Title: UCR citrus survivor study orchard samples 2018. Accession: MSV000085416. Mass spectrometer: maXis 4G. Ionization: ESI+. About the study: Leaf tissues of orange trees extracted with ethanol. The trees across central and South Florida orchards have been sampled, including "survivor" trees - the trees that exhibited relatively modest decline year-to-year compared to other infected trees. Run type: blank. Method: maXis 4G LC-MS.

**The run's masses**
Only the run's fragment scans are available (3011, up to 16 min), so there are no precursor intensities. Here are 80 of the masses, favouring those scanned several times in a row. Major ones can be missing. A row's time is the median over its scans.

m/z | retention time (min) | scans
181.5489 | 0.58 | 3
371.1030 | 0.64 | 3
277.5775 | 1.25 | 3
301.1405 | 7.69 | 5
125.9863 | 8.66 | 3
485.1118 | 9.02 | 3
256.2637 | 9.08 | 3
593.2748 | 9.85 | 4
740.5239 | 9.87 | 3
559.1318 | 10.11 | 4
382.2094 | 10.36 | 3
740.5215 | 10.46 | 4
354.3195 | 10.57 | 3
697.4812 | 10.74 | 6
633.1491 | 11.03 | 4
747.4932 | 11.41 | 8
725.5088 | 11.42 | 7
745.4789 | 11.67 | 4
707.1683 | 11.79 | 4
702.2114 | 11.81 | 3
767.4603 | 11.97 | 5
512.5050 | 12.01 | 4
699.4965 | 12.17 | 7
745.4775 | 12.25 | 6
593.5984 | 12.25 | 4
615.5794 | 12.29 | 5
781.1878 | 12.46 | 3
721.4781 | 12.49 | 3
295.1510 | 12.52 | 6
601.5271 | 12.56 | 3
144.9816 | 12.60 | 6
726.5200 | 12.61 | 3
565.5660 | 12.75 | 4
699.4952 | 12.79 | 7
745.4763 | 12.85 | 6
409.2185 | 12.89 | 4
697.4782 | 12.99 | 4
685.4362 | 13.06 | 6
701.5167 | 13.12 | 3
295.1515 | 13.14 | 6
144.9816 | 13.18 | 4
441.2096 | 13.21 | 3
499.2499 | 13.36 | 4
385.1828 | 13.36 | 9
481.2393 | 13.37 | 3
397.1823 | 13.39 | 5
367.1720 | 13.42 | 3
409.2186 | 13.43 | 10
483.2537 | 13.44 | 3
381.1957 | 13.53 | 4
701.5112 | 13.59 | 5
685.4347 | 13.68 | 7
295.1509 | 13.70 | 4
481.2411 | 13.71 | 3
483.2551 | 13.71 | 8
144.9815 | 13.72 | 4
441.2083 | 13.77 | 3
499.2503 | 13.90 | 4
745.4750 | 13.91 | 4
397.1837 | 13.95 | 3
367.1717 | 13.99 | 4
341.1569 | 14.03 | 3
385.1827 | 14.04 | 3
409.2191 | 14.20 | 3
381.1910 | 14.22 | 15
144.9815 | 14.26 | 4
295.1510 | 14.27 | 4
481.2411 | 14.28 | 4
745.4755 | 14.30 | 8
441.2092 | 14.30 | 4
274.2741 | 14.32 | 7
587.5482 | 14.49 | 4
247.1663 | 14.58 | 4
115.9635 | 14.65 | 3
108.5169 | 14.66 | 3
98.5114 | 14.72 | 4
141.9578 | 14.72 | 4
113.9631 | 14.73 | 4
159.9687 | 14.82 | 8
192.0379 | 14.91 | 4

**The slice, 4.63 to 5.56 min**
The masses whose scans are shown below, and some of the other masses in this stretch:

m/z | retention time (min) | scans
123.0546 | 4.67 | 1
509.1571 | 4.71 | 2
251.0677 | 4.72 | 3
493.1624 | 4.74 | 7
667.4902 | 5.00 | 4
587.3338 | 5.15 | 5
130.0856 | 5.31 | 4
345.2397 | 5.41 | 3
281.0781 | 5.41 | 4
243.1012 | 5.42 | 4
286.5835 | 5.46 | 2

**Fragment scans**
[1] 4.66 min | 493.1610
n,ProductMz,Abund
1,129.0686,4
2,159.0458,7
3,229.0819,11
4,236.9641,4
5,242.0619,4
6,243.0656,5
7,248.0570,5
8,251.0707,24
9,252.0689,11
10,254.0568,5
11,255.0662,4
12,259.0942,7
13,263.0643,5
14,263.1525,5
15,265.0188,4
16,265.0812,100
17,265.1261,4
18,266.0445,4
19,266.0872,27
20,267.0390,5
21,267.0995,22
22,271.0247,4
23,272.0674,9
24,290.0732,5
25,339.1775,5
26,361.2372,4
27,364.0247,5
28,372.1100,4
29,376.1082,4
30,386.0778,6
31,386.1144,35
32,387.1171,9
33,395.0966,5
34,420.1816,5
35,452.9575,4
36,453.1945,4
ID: Tentative composition C29H26NaO6+. A better scan would help confirm this.

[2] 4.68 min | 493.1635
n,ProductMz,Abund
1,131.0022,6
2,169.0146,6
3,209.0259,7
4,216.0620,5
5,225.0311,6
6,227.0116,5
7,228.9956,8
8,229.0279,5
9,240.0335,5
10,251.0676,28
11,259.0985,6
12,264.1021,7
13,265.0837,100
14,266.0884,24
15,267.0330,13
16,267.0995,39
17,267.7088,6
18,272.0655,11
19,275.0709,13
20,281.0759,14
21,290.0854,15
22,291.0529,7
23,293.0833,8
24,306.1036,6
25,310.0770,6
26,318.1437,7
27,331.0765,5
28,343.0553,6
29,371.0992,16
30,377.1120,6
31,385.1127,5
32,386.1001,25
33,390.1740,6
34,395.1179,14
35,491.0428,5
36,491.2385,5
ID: Ion C29H26NaO6+, likely [M+Na]+ of C29H26O6; structure open. A better scan would help confirm this.
Peak formulas, by exact mass:
m/z 251.0676 C14H12NaO3+
m/z 265.0837 C15H14NaO3+
m/z 267.0995 C15H16NaO3+
m/z 272.0655 C13H13NaO5+•
m/z 275.0709 C18H11O3+

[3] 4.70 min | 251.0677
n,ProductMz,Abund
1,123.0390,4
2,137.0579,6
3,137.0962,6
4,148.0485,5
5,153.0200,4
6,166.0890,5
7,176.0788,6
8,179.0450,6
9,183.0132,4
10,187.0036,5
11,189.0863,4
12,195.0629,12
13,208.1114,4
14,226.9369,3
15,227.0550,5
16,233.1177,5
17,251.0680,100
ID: Tentative composition C14H12NaO3+. Possibly formed in the source.

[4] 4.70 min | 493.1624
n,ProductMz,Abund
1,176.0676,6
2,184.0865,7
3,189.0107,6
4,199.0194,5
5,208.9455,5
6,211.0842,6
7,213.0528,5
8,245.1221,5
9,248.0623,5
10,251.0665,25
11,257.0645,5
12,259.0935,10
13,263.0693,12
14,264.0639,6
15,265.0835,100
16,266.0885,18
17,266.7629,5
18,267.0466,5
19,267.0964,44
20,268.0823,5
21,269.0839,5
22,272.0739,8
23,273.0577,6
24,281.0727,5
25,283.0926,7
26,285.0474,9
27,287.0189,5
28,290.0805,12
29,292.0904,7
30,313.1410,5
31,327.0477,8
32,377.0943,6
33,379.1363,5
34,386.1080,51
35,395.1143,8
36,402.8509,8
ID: Ion C29H26NaO6+, likely [M+Na]+ of C29H26O6; structure open. A better scan would help confirm this.
Peak formulas, by exact mass:
m/z 213.0528 C11H10NaO3+
m/z 251.0665 C14H12NaO3+
m/z 259.0935 C13H16NaO4+
m/z 263.0693 C17H11O3+
m/z 265.0835 C15H14NaO3+
m/z 283.0926 C15H16NaO4+

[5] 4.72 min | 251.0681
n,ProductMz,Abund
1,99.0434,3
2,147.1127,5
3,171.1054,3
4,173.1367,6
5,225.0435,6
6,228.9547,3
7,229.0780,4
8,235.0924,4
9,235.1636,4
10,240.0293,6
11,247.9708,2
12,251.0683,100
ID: Tentative composition C14H12NaO3+. Possibly formed in the source.

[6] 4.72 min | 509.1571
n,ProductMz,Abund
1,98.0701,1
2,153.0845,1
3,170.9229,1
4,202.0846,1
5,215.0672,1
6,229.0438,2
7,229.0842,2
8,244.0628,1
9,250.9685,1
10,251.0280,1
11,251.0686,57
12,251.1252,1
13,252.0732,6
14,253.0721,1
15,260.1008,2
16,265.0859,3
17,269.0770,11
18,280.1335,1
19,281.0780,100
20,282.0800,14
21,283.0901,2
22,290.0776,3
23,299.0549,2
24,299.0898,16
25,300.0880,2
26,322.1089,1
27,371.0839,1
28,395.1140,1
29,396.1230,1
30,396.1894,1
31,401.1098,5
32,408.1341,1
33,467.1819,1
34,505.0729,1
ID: Ion C29H26NaO7+, likely [M+Na]+ of C29H26O7; structure open. A better scan would help confirm this.
Peak formulas, by exact mass:
m/z 251.0686 C14H12NaO3+
m/z 269.0770 C14H14NaO4+
m/z 281.0780 C15H14NaO4+

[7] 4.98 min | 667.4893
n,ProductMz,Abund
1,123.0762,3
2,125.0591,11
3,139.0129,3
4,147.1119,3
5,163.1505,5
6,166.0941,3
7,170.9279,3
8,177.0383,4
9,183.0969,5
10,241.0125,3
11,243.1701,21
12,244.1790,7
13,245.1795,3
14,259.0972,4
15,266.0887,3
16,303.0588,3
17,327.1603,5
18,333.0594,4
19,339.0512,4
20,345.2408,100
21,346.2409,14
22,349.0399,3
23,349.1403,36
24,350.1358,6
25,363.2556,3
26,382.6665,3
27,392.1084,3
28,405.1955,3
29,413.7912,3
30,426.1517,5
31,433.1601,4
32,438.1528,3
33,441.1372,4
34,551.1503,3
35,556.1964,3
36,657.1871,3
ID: Tentative composition C40H68NaO6+.
Peak formulas, by exact mass:
m/z 125.0591 C7H9O2+
m/z 177.0383 C6H9O6+
m/z 259.0972 C15H15O4+
m/z 327.1603 C20H23O4+

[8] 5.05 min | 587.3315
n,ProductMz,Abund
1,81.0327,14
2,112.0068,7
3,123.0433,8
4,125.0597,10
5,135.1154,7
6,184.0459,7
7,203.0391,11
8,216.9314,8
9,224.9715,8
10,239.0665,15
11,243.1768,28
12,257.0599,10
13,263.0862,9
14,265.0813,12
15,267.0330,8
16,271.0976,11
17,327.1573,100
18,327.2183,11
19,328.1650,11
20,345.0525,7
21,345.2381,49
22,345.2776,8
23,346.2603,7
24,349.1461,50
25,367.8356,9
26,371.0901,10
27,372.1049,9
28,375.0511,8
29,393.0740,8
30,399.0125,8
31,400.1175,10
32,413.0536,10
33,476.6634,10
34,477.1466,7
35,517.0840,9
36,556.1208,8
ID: Tentative composition C35H48NaO6+. A better scan would help confirm this.
Peak formulas, by exact mass:
m/z 81.0327 C5H5O+
m/z 123.0433 C7H7O2+
m/z 125.0597 C7H9O2+
m/z 239.0665 C13H12NaO3+
m/z 263.0862 C21H11+
m/z 271.0976 C16H15O4+
m/z 345.2381 C20H34NaO3+

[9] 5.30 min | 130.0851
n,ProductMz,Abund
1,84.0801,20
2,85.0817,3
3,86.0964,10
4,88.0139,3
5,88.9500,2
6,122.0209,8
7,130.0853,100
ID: Neutral losses: CH2O2 to 84.0801. Small ions: 86.0964 C5H12N+, 84.0801 C5H10N+. Formula: undetermined. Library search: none.

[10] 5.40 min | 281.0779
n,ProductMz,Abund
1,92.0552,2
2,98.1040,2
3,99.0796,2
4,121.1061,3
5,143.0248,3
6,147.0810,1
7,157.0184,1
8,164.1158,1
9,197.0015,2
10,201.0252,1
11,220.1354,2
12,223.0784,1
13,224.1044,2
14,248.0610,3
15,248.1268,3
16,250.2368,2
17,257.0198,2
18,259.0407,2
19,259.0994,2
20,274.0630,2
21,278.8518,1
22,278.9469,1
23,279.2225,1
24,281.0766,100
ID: Tentative composition C15H14NaO4+. Possibly formed in the source.

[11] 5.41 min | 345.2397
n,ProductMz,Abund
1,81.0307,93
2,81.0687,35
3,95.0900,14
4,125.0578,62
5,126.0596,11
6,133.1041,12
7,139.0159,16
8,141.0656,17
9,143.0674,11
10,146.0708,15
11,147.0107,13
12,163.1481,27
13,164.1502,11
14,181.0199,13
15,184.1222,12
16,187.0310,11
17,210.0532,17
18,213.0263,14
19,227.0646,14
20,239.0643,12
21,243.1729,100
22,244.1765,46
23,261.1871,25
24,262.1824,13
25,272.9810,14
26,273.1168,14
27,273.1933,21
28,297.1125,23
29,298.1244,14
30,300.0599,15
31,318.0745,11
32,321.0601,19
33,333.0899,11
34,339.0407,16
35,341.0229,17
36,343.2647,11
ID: Tentative composition C20H34NaO3+.

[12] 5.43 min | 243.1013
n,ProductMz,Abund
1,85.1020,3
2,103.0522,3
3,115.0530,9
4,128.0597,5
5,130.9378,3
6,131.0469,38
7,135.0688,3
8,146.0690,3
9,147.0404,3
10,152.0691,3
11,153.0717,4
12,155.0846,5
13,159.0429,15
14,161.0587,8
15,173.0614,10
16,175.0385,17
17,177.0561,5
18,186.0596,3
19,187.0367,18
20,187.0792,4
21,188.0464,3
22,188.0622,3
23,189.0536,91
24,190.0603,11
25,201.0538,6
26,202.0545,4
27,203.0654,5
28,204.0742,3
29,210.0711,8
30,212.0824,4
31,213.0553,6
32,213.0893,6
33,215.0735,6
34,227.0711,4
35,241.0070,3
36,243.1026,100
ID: The ion is C15H15O3+. A better scan would help confirm this.
Peak formulas, by exact mass:
m/z 155.0846 C12H11+ (C3H4O3 lost)
m/z 161.0587 C10H9O2+ (C5H6O lost)
m/z 175.0385 C10H7O3+ (C5H8 lost)
m/z 189.0536 C11H9O3+ (C4H6 lost)
m/z 201.0538 C12H9O3+ (C3H6 lost)
m/z 213.0553 C13H9O3+ (C2H6 lost)
m/z 227.0711 C14H11O3+ (CH4 lost)
m/z 243.1026 C15H15O3+ (precursor)

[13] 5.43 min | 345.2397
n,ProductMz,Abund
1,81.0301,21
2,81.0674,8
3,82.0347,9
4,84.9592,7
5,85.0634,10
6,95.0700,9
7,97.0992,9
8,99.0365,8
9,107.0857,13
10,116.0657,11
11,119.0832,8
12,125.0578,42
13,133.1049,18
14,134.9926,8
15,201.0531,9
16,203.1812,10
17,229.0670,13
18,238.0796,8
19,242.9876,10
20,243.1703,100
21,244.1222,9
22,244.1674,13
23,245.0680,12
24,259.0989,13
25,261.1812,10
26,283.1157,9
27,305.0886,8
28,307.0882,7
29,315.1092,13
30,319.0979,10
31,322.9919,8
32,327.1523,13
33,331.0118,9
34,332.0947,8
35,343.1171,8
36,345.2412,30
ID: Tentative composition C20H34NaO3+. A better scan would help confirm this.

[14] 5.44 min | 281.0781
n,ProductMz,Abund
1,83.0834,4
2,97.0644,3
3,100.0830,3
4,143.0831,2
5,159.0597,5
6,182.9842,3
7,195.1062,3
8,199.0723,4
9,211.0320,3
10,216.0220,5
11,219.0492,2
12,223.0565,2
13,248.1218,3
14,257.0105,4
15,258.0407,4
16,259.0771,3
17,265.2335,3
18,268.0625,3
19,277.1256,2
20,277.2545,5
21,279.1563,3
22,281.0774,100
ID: The ion is C15H14NaO4+. This ion alone may not settle the call.

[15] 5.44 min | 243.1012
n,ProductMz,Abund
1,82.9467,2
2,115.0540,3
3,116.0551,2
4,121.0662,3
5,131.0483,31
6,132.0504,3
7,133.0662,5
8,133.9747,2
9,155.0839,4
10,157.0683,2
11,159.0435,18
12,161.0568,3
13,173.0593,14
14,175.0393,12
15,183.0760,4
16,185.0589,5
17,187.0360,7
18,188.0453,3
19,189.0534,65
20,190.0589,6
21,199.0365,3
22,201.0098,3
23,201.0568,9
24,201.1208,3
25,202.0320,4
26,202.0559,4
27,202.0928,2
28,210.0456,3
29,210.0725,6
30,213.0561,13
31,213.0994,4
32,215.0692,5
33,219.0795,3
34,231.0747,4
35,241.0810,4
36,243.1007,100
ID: The ion is C15H15O3+. A better scan would help confirm this.

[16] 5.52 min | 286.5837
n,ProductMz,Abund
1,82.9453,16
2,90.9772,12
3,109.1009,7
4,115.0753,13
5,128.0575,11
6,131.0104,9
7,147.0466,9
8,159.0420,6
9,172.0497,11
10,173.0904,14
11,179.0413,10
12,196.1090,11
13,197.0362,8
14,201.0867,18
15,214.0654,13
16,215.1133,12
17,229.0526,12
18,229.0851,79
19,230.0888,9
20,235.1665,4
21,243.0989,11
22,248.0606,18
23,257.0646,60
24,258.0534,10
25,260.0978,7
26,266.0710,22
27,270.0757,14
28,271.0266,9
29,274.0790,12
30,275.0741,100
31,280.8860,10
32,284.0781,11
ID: Formula: undetermined. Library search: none.

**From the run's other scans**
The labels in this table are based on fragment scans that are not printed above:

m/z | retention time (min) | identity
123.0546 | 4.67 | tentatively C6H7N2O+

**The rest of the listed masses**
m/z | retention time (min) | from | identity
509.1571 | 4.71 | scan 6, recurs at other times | probably C29H26O7 [M+Na]+ (perhaps background, or a peak's tail)
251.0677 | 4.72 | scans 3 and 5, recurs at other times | tentatively C14H12NaO3+ (perhaps background, or a peak's tail)
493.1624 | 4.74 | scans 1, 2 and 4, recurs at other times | probably C29H26O6 [M+Na]+ (perhaps background, or a peak's tail)
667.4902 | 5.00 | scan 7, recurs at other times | tentatively C40H68NaO6+ (perhaps background, or a peak's tail)
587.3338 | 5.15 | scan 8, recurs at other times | tentatively C35H48NaO6+ (perhaps background, or a peak's tail)
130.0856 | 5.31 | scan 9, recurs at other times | unknown (perhaps background, or a peak's tail)
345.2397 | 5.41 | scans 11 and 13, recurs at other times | tentatively C20H34NaO3+ (perhaps background, or a peak's tail)
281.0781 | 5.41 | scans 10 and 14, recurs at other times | tentatively C15H14NaO4+ (perhaps background, or a peak's tail)
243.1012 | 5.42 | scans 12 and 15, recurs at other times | probably C15H15O3+ (perhaps background, or a peak's tail)
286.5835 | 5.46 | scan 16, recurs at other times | unknown (perhaps background, or a peak's tail)